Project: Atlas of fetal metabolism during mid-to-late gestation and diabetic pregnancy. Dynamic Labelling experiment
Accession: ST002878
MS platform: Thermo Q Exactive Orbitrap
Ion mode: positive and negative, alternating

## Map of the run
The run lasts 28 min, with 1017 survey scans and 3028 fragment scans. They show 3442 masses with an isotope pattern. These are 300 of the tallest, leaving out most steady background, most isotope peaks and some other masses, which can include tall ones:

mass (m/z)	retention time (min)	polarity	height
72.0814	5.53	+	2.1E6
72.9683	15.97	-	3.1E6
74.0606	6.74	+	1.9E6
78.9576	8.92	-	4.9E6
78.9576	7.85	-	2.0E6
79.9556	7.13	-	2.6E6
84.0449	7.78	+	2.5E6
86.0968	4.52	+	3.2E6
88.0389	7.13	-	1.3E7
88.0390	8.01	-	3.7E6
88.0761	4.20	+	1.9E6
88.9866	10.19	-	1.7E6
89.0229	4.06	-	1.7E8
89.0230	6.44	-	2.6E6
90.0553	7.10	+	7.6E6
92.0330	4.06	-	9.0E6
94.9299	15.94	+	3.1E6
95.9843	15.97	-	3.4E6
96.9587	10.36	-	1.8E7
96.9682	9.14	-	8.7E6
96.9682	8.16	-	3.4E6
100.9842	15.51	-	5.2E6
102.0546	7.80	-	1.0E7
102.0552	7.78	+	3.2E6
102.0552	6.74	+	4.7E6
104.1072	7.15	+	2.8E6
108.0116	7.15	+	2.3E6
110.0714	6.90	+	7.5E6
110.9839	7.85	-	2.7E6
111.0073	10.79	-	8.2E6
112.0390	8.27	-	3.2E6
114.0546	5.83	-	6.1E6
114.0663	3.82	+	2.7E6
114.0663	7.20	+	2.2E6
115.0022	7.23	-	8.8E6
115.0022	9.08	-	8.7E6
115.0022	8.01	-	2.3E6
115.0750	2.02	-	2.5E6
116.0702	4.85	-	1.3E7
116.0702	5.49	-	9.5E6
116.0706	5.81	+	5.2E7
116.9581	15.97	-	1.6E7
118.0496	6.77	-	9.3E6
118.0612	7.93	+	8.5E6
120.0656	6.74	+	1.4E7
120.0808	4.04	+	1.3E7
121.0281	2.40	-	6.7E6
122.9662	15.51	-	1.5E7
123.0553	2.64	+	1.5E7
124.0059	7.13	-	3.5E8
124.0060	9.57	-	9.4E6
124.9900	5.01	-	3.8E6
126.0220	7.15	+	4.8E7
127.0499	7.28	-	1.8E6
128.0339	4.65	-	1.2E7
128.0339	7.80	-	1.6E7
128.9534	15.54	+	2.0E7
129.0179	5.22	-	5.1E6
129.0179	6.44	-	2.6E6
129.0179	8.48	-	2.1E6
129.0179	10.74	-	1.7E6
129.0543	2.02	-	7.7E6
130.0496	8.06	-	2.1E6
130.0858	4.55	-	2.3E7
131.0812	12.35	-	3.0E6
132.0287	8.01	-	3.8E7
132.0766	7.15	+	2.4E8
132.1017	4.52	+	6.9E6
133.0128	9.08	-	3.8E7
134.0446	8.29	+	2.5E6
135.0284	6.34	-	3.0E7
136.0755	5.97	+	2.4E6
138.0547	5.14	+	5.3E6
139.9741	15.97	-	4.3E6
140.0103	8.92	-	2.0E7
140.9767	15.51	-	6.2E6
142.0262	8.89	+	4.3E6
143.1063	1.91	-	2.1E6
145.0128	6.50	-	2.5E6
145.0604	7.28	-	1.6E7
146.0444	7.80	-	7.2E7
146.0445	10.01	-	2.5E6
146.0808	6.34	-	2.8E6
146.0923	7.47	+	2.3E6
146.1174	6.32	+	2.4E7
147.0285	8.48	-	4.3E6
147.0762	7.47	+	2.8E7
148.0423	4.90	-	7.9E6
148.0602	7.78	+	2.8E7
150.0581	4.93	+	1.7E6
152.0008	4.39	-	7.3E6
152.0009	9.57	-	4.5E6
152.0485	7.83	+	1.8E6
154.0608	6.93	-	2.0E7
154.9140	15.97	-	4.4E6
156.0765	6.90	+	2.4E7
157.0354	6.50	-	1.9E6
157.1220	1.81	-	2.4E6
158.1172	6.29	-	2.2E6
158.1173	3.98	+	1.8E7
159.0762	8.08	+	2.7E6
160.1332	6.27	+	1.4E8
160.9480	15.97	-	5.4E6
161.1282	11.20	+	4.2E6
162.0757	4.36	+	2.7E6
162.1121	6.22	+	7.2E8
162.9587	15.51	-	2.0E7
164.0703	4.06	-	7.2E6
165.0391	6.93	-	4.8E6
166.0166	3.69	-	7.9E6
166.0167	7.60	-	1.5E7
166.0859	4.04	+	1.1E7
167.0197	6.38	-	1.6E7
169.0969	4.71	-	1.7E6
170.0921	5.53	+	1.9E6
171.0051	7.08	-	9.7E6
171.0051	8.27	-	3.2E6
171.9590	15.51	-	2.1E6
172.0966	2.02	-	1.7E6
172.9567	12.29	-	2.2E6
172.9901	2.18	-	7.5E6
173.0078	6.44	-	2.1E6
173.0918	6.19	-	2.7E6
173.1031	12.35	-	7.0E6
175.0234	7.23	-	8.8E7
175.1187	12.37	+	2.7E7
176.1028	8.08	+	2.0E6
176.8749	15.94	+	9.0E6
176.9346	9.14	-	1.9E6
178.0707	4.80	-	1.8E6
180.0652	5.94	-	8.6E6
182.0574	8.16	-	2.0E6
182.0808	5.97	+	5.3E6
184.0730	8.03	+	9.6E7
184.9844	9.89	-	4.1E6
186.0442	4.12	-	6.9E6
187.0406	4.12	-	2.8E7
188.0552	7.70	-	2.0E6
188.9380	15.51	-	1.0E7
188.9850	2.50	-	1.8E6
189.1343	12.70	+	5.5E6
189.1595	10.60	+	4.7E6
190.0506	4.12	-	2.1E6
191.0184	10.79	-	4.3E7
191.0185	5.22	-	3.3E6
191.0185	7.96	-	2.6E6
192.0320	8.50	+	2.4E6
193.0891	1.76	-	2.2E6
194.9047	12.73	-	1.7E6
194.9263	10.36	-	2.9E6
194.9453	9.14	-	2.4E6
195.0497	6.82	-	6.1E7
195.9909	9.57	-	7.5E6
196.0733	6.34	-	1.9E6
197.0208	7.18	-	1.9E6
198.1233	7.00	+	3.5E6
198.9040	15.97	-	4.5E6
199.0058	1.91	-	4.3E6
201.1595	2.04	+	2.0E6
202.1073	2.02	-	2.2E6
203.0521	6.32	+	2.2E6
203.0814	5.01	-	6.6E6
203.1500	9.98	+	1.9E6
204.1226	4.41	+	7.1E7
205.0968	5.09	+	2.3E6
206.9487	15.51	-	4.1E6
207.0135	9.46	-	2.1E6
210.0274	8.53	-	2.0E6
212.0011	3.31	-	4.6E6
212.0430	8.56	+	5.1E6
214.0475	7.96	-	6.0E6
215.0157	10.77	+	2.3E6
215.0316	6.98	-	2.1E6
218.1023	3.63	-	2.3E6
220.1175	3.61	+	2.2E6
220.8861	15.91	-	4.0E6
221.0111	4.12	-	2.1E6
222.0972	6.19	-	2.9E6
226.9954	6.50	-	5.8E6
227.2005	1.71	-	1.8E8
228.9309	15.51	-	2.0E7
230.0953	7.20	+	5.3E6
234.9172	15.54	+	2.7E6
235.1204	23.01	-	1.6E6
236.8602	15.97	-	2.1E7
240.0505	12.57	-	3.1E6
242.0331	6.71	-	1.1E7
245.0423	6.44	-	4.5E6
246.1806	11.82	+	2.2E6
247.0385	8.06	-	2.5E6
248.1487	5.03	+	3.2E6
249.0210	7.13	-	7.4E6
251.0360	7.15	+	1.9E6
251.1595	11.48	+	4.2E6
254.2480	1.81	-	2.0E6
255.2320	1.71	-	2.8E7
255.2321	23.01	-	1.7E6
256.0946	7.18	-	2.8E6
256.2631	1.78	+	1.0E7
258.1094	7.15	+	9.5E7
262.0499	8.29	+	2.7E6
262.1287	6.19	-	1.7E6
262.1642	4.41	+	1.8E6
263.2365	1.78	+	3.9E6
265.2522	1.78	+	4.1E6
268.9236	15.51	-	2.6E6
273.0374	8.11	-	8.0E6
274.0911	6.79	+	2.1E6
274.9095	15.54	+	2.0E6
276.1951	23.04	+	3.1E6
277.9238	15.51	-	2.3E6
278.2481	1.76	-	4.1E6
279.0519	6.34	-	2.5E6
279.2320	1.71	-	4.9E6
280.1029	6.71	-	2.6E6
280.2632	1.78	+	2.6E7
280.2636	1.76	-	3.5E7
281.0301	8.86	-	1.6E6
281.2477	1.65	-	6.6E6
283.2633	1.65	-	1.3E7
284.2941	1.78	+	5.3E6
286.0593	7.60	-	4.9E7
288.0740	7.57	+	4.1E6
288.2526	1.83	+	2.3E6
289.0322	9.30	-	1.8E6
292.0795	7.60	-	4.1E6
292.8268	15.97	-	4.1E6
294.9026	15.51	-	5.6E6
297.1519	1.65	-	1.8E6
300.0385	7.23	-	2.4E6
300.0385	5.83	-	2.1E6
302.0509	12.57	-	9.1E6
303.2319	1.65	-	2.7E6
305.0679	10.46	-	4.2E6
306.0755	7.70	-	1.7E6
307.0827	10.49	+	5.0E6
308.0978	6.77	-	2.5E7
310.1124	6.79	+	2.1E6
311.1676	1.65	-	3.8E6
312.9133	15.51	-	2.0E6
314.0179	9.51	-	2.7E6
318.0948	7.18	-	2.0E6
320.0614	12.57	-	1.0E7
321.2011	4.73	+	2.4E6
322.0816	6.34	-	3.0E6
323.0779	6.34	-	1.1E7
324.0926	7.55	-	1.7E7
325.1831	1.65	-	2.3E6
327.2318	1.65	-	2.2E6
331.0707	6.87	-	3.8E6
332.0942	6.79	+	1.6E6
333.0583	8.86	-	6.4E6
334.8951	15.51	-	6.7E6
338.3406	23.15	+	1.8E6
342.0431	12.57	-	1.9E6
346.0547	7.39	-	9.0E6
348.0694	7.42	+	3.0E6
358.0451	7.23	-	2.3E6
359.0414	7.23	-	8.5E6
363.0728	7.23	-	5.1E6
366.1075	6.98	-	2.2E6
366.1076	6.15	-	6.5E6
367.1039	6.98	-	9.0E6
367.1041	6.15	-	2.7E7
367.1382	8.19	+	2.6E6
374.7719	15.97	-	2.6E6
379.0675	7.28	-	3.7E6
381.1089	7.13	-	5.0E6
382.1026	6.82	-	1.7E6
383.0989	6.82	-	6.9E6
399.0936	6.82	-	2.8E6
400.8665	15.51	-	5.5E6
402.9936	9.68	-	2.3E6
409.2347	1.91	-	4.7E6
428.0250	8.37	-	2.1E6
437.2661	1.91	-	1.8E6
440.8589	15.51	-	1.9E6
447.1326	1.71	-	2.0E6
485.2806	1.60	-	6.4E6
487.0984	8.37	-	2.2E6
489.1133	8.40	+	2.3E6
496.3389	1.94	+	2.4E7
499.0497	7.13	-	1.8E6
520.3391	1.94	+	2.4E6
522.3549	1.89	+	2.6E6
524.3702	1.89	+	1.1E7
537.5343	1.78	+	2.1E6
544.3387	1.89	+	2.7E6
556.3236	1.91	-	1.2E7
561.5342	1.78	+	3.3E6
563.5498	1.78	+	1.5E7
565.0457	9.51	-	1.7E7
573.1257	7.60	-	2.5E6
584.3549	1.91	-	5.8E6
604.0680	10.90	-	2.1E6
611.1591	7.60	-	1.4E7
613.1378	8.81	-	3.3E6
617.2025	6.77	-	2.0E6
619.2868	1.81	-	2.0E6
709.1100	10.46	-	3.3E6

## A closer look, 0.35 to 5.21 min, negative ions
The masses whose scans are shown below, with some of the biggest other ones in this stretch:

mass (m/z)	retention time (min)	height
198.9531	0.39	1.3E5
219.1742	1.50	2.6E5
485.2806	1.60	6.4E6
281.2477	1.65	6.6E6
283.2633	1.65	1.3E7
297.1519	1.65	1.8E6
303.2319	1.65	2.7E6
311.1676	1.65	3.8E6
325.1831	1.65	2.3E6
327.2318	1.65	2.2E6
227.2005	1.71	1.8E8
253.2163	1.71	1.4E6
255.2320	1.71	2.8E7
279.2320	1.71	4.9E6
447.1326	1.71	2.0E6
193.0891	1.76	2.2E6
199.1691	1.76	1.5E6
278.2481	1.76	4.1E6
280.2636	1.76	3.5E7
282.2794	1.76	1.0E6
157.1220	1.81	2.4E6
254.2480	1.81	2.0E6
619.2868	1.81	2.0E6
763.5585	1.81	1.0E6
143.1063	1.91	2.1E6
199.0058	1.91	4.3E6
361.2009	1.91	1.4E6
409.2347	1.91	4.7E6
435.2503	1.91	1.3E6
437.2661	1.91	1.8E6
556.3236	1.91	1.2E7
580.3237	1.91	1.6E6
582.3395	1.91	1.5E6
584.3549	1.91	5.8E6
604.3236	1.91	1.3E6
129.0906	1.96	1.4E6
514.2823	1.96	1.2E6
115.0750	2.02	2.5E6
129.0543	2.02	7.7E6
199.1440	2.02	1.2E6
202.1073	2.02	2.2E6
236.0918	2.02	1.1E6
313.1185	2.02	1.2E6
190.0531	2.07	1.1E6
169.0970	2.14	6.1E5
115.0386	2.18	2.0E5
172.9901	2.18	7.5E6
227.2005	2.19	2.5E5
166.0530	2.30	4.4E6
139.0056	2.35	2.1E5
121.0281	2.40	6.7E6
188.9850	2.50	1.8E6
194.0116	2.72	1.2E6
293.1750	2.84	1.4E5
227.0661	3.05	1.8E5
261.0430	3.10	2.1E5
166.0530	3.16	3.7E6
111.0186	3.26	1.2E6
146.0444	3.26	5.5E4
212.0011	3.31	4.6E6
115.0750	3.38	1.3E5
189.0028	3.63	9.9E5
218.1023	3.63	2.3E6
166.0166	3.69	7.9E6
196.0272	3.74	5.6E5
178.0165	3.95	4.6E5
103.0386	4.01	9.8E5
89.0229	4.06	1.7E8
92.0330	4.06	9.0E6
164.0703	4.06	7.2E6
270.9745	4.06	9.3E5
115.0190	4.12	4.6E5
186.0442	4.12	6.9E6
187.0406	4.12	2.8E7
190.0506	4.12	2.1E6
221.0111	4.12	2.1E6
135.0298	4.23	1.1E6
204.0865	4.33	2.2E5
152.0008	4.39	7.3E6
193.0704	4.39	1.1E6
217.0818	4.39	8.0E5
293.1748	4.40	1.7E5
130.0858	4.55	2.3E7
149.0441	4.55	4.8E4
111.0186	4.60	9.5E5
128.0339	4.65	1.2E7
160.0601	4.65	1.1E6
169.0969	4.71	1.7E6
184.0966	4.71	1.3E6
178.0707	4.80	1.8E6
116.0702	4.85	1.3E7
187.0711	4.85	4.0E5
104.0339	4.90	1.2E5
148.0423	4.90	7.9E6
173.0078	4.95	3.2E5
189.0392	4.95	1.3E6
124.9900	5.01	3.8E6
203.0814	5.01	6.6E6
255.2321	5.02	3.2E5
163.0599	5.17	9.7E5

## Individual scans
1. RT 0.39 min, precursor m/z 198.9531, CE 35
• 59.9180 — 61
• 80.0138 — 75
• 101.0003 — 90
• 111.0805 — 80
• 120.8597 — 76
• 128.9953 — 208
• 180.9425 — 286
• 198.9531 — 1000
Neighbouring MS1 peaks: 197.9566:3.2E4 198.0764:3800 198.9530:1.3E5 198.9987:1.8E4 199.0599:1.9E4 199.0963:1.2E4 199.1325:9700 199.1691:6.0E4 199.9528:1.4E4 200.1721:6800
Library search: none. No formula scored well. Mass differences fit H2O to 180.9425.

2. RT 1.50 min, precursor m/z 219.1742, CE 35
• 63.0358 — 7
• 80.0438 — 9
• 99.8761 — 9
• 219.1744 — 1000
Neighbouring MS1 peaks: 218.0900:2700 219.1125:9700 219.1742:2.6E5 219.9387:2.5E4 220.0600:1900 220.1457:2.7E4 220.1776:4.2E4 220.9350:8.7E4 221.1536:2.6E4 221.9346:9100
Tentative composition C15H23O-.

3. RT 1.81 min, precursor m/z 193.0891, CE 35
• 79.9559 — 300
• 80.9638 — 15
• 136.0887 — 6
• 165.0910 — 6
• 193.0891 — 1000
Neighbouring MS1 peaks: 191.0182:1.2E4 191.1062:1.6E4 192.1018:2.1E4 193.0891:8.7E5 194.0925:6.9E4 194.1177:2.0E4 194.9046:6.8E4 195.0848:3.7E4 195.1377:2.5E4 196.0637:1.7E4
Tentative composition C8H17O3S-.

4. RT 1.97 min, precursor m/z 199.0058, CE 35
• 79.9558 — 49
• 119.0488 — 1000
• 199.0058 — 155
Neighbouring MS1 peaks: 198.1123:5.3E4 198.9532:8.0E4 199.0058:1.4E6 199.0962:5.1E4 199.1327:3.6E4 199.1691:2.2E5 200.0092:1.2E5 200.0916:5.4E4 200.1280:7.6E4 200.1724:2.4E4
Ion formula C8H7O4S-; adduct and structure open. This scan alone may not settle the call.

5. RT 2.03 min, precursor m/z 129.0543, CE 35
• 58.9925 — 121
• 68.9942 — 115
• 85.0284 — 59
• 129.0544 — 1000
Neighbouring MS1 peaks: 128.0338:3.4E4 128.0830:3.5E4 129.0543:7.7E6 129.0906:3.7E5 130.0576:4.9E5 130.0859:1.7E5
C6H9O3-; most likely C6H10O3 as [M-H]-. No structure assigned.

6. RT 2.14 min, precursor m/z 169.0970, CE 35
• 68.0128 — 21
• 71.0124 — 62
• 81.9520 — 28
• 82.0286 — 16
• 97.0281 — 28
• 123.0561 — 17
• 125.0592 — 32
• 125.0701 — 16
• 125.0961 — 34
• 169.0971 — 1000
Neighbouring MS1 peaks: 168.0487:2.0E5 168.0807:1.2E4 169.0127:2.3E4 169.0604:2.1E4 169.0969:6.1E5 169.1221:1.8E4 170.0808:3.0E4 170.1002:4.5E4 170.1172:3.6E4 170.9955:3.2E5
Tentative composition C8H13N2O2-. This spectrum alone may not be enough to confirm it.

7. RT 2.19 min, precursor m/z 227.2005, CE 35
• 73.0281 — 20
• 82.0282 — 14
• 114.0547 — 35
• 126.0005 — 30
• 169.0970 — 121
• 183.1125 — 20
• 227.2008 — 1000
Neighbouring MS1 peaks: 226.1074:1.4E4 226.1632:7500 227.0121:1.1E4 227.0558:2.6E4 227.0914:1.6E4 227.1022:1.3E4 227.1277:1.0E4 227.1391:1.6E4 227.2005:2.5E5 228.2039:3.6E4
Tentative composition C14H27O2-. This scan alone may not settle the call.

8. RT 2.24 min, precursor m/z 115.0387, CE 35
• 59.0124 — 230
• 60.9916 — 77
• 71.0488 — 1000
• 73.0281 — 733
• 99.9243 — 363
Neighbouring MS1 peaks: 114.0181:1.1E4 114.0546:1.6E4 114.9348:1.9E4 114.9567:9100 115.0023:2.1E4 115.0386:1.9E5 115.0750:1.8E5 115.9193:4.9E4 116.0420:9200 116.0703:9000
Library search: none. No formula scored well. Mass differences fit C2H2O to 73.0281, CO2 to 71.0488. The spectrum may be mixed.

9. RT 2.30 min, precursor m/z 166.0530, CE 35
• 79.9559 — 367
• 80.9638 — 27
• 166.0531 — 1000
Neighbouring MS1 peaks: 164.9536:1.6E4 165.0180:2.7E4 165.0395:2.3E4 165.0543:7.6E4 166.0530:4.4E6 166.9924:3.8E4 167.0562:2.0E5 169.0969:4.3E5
Reads as inorganic or metal-containing ion. This scan alone may not settle the call. (p = 0.78)

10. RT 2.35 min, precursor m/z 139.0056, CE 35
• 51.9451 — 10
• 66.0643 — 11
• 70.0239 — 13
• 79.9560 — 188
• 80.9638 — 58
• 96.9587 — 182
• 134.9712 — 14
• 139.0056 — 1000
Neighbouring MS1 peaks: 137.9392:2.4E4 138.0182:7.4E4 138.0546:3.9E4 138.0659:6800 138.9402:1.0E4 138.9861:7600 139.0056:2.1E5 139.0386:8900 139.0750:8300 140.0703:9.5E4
Reads as inorganic or metal-containing ion. (p = 0.65)

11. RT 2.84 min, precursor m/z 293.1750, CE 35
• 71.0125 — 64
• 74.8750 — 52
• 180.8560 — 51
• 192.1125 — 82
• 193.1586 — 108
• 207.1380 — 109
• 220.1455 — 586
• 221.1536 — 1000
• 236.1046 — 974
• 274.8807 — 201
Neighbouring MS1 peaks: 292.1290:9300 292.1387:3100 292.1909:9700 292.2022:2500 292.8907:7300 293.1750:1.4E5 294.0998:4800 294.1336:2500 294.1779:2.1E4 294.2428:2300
Tentatively CC(C)(C)C1=CC(O)(CCC(=O)O)C=C(C(C)(C)C)C1=O or a related isomer (C17H26O4, [M-H]-). (p = 0.52). Likely class: Prenol lipids.
Candidates for C17H26O4 [M-H]-, with the chance of each:
- CC(C)(C)C1=CC(O)(CCC(=O)O)C=C(C(C)(C)C)C1=O (0.34)
- 2-(3,5-ditert-butyl-4-hydroxyphenoxy)propanoic acid, CC(Oc1cc(C(C)(C)C)c(O)c(C(C)(C)C)c1)C(=O)O (0.10)
- other (0.56)

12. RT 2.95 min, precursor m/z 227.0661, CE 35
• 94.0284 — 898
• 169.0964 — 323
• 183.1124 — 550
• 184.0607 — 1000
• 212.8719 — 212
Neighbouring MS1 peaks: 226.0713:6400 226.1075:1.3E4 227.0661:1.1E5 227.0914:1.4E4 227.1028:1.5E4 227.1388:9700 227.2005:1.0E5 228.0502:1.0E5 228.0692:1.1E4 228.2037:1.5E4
Tentatively deoxyuridine, O=c1ccn(C2CC(O)C(CO)O2)c(=O)[nH]1 or a related isomer (C9H12N2O5, [M-H]-). The spectrum may be mixed.

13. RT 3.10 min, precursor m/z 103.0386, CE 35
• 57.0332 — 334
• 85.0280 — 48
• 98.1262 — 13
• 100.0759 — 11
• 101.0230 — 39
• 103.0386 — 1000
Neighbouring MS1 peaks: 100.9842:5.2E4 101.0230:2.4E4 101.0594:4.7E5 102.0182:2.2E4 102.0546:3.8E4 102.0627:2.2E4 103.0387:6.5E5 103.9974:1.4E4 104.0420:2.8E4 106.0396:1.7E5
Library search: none. No formula scored well. Mass differences fit H2O to 85.0280, CH2O2 to 57.0332.

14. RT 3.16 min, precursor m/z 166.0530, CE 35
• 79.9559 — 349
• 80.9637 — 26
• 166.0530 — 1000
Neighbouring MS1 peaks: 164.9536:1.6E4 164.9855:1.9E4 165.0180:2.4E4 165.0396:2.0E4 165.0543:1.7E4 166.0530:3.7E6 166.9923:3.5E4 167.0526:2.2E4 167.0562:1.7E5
Reads as inorganic or metal-containing ion. This scan alone may not settle the call. (p = 0.78)

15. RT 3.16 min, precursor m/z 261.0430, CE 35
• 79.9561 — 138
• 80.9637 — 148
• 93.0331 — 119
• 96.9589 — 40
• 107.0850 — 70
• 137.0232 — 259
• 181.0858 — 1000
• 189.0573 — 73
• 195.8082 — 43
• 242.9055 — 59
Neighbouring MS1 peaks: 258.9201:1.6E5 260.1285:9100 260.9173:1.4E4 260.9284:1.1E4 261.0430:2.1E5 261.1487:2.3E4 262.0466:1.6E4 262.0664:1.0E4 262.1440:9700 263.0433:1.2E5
Tentative composition C10H13O6S-.

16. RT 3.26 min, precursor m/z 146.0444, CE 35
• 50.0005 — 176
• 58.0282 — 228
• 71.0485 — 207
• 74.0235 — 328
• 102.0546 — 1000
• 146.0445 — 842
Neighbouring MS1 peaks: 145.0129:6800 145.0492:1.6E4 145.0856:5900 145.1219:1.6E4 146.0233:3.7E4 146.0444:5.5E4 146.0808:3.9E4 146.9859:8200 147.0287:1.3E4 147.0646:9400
Ion formula C5H8NO4-; adduct and structure open. This scan alone may not settle the call. The spectrum may be mixed.

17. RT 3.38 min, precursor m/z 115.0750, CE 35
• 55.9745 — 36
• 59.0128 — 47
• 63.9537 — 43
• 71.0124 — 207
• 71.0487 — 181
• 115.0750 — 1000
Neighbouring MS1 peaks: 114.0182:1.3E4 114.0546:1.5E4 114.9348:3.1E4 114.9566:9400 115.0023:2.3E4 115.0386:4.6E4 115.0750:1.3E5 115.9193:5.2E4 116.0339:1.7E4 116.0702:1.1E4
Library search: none. No formula scored well. Mass differences fit C4H8 to 59.0128. Small ions: 59.0128 C2H3O2-.

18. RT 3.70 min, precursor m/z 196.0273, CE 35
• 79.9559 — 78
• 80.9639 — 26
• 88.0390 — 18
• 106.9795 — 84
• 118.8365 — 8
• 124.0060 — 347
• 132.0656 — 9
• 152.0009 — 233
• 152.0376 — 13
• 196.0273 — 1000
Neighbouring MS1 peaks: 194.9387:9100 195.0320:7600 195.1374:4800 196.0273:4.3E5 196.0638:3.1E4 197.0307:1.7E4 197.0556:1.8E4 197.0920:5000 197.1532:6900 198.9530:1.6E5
C5H10NO5S-; most likely C5H11NO5S as [M-H]-. No structure assigned.

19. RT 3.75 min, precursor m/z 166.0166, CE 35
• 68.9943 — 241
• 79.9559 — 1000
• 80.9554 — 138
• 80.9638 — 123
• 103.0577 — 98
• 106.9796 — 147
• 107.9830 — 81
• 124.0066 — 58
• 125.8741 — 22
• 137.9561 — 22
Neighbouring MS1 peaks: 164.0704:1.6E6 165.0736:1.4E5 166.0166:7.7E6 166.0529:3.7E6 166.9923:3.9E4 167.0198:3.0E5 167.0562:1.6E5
Reads as inorganic or metal-containing ion. (p = 0.80)

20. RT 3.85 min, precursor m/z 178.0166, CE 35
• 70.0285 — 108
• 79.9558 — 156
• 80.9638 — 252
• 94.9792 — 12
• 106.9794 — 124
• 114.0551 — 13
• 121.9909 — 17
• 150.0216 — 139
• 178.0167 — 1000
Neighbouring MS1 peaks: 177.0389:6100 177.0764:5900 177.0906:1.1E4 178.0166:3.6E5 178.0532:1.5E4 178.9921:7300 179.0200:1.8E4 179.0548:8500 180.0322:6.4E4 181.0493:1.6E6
C5H8NO4S-; most likely C5H9NO4S as [M-H]-. No structure assigned.

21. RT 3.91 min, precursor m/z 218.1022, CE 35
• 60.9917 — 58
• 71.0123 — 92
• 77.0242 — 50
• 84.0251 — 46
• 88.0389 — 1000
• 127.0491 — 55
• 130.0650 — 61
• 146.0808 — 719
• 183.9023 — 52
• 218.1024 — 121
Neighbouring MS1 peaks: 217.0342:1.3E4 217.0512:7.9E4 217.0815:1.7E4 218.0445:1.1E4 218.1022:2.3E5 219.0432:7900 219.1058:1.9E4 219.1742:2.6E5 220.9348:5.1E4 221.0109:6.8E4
Ion formula C9H16NO5-; adduct and structure open.

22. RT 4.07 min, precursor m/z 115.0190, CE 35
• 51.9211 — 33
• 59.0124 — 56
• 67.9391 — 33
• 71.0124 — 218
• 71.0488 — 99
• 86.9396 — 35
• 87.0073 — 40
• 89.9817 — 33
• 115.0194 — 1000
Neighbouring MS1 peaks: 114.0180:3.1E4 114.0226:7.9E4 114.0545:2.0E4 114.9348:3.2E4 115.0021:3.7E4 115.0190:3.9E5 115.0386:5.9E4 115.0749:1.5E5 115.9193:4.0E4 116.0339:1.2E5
Tentative composition C8H3O-. Possibly formed in the source.

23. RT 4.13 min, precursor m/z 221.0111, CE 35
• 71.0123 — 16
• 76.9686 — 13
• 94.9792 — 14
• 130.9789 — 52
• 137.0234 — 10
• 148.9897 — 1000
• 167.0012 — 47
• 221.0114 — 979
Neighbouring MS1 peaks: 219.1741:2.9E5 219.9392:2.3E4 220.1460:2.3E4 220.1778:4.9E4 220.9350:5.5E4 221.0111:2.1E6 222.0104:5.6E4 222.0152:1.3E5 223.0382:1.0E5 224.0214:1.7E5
Reads as metal adduct ion. (p = 0.58)

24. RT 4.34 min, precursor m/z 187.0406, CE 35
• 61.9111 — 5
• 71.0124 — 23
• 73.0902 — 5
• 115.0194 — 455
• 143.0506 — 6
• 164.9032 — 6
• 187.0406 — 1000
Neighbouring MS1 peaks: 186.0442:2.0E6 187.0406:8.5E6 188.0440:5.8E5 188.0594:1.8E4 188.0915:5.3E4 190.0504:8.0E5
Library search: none. Candidate ion formulas, none certain: C11H7O3-, score 0.19.

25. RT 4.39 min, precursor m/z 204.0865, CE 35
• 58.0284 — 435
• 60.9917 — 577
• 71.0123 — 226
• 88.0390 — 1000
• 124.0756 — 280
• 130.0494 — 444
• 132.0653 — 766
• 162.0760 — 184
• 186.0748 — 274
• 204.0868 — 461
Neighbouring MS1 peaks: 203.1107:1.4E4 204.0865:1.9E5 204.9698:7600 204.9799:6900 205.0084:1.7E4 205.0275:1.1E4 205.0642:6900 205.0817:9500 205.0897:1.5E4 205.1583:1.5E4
Tentative composition C8H14NO5-. This spectrum alone may not be enough to confirm it.

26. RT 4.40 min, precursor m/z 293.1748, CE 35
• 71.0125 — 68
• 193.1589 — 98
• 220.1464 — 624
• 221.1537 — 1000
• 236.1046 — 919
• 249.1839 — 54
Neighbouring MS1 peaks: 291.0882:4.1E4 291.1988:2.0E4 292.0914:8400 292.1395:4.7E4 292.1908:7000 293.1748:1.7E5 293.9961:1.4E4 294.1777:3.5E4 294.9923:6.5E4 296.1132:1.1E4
[M-H]- of C17H26O4; probably CC(C)(C)C1=CC(O)(CCC(=O)O)C=C(C(C)(C)C)C1=O or a near isomer. (p = 0.81). Likely class: Prenol lipids.
Candidates for C17H26O4 [M-H]-, with the chance of each:
- CC(C)(C)C1=CC(O)(CCC(=O)O)C=C(C(C)(C)C)C1=O (0.44)
- other (0.56)

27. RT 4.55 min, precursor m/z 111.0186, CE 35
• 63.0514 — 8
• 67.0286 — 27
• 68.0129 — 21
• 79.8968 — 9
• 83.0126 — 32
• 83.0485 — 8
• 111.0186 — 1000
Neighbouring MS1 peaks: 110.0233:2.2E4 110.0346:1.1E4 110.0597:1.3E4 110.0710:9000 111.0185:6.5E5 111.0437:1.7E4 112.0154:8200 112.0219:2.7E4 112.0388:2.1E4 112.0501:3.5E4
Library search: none. No formula scored well. Mass differences fit HNCO to 68.0129, CO2 to 67.0286.

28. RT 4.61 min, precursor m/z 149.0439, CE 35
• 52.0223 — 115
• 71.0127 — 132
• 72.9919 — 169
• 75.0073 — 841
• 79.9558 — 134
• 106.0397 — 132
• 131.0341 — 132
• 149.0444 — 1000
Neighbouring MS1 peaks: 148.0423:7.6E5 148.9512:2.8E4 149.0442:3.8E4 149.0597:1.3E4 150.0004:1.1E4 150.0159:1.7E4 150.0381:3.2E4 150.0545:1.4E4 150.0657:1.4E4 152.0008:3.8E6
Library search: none. No formula scored well. The spectrum may be mixed.

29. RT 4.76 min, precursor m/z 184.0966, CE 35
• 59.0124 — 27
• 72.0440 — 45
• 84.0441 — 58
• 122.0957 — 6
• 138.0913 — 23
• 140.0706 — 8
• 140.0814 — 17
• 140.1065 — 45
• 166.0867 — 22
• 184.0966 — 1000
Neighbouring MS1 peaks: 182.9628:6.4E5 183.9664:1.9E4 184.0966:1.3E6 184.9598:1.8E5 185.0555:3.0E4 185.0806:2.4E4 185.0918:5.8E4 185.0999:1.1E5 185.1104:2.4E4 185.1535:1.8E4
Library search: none. No formula scored well. Mass differences fit H2O to 166.0867, CO2 to 140.1065, CH2O2 to 138.0913.

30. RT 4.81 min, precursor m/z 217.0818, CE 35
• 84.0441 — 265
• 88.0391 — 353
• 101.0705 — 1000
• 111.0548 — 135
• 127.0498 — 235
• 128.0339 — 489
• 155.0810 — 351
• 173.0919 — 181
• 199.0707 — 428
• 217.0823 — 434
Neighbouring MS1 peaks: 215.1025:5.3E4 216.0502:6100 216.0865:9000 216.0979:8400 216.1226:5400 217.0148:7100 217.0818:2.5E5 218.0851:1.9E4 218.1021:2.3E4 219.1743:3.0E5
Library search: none. No formula scored well. Mass differences fit CO2 to 173.0919, C5H7NO3 to 88.0391.

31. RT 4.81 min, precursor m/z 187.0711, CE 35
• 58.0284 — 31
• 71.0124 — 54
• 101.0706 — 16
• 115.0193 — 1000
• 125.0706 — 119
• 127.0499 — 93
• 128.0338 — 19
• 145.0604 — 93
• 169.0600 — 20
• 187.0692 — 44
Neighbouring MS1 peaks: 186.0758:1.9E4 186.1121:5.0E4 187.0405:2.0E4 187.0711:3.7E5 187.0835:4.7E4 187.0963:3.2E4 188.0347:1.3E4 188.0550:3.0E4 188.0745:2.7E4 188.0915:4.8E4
Ion formula C7H11N2O4-; adduct and structure open. This scan alone may not settle the call.

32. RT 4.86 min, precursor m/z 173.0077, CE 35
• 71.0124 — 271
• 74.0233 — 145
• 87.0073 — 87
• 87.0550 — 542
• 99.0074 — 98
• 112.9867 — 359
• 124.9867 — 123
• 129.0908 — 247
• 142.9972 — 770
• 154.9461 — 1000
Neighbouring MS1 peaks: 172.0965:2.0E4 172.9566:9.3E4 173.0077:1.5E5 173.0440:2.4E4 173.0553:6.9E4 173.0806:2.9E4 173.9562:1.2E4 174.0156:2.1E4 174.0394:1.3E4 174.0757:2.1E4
Ion formula C6H5O6-; adduct and structure open. This scan alone may not settle the call. Much of the strong signal is not assigned to this ion. The spectrum may be mixed.

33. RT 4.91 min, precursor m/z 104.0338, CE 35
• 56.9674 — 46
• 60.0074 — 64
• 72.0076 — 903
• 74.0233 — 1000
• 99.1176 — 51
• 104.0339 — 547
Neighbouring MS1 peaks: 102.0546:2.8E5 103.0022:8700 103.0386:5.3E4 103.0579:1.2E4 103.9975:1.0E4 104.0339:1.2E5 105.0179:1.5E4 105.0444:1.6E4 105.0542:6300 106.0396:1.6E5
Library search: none. No formula scored well. Mass differences fit CH2O to 74.0233, CH4O to 72.0076.

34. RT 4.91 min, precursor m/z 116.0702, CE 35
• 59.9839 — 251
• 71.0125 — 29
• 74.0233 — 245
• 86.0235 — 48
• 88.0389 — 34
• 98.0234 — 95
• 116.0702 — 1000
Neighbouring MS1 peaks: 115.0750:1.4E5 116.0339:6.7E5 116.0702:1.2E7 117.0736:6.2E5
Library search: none. No formula scored well. Mass differences fit C2H4 to 88.0389, C3H6 to 74.0233, C2H7N to 71.0125.

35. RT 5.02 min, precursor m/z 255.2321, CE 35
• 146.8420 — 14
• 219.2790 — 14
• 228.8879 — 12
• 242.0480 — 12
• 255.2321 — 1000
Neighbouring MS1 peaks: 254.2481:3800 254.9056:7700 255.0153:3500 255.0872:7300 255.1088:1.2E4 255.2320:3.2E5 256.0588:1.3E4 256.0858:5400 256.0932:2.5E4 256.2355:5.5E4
Ion formula C16H31O2-; adduct and structure open.

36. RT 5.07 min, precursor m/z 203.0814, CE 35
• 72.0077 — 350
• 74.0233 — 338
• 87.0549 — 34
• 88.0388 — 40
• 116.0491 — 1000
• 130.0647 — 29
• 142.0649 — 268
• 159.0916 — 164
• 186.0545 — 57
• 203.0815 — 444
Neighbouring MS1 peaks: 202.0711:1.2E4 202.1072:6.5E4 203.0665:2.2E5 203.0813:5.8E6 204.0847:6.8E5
Tentative composition C11H11N2O2-. This spectrum alone may not be enough to confirm it.

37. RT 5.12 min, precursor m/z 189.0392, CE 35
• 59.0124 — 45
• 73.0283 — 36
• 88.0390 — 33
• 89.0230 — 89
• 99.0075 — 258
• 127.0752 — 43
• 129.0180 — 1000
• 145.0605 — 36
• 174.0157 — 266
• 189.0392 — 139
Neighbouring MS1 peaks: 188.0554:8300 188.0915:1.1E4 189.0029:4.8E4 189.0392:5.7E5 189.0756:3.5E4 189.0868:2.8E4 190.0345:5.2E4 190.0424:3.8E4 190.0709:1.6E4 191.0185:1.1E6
Tentative composition C7H9O6-. This scan alone may not settle the call.

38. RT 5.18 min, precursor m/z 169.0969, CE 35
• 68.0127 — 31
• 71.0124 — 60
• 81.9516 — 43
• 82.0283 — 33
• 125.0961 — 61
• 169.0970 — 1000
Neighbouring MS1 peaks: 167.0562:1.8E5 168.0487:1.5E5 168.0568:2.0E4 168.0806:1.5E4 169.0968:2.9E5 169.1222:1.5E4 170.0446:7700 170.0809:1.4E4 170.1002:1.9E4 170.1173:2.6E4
Tentative composition C8H13N2O2-. This spectrum alone may not be enough to confirm it.

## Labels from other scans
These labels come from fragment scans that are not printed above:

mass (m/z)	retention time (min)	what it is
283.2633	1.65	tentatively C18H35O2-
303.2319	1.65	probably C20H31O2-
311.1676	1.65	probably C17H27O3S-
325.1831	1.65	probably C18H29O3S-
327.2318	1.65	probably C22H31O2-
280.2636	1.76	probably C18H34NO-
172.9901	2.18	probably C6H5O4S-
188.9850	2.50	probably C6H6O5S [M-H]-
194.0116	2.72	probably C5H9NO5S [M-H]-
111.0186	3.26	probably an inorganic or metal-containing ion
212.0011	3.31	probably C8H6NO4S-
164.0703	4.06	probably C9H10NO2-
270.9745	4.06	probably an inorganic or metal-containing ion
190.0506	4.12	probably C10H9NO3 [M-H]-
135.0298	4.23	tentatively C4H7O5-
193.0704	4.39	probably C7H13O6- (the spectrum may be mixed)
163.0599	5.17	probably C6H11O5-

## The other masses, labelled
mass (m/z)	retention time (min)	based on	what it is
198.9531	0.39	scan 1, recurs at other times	unknown (perhaps background, or a peak's tail)
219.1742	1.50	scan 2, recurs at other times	tentatively C15H23O- (perhaps background, or a peak's tail)
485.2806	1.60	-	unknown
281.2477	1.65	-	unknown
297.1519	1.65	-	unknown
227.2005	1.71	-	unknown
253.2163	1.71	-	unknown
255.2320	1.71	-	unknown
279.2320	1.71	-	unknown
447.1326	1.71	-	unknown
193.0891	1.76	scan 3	tentatively C8H17O3S-
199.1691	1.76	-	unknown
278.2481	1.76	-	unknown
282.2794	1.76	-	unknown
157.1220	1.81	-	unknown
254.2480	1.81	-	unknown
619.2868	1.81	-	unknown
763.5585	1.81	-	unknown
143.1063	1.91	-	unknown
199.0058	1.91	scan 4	probably C8H7O4S-
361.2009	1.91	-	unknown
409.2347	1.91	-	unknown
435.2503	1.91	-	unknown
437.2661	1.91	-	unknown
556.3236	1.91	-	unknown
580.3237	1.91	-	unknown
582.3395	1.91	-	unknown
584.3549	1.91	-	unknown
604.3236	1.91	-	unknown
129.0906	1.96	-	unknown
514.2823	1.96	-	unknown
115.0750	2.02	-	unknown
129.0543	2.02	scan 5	probably C6H10O3 [M-H]-
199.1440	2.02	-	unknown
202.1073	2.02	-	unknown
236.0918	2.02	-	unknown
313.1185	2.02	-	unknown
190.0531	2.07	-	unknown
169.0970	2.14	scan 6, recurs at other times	tentatively C8H13N2O2- (perhaps background, or a peak's tail)
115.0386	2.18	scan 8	unknown
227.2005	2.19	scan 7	tentatively C14H27O2-
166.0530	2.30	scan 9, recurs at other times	probably an inorganic or metal-containing ion (perhaps background, or a peak's tail)
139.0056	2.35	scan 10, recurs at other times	probably an inorganic or metal-containing ion (perhaps background, or a peak's tail)
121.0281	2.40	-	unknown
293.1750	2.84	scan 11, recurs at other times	tentatively CC(C)(C)C1=CC(O)(CCC(=O)O)C=C(C(C)(C)C)C1=O or an isomer, C17H26O4 [M-H]-, usually a lab contaminant (perhaps background, or a peak's tail)
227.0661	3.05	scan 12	tentatively deoxyuridine or an isomer, C9H12N2O5 [M-H]- (the spectrum may be mixed)
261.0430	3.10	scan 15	tentatively C10H13O6S-
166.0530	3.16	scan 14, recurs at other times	probably an inorganic or metal-containing ion (perhaps background, or a peak's tail)
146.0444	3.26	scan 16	probably C5H8NO4- (the spectrum may be mixed)
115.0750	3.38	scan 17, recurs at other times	unknown (perhaps background, or a peak's tail)
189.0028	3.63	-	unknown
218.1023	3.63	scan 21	probably C9H16NO5-
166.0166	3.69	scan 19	probably an inorganic or metal-containing ion
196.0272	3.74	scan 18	probably C5H11NO5S [M-H]-
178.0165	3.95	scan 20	probably C5H9NO4S [M-H]-
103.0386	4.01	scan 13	unknown
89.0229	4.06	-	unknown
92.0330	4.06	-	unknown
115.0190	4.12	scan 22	tentatively C8H3O-
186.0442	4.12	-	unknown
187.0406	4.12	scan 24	unknown
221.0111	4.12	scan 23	probably a metal adduct ion
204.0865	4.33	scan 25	tentatively C8H14NO5-
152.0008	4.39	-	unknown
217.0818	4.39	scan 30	unknown
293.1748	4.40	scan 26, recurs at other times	likely CC(C)(C)C1=CC(O)(CCC(=O)O)C=C(C(C)(C)C)C1=O or an isomer, C17H26O4 [M-H]-, usually a lab contaminant (perhaps background, or a peak's tail)
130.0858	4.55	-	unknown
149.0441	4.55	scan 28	unknown
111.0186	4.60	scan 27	unknown
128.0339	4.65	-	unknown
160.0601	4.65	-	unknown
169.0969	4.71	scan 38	tentatively C8H13N2O2-
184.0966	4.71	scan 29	unknown
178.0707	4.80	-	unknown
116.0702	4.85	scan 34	unknown
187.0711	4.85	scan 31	probably C7H11N2O4-
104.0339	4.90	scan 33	unknown
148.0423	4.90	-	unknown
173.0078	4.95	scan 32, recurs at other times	probably C6H5O6- (the spectrum may be mixed) (perhaps background, or a peak's tail)
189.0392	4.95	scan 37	tentatively C7H9O6-
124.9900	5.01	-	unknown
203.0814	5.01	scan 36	tentatively C11H11N2O2-
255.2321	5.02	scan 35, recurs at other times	probably C16H31O2- (perhaps background, or a peak's tail)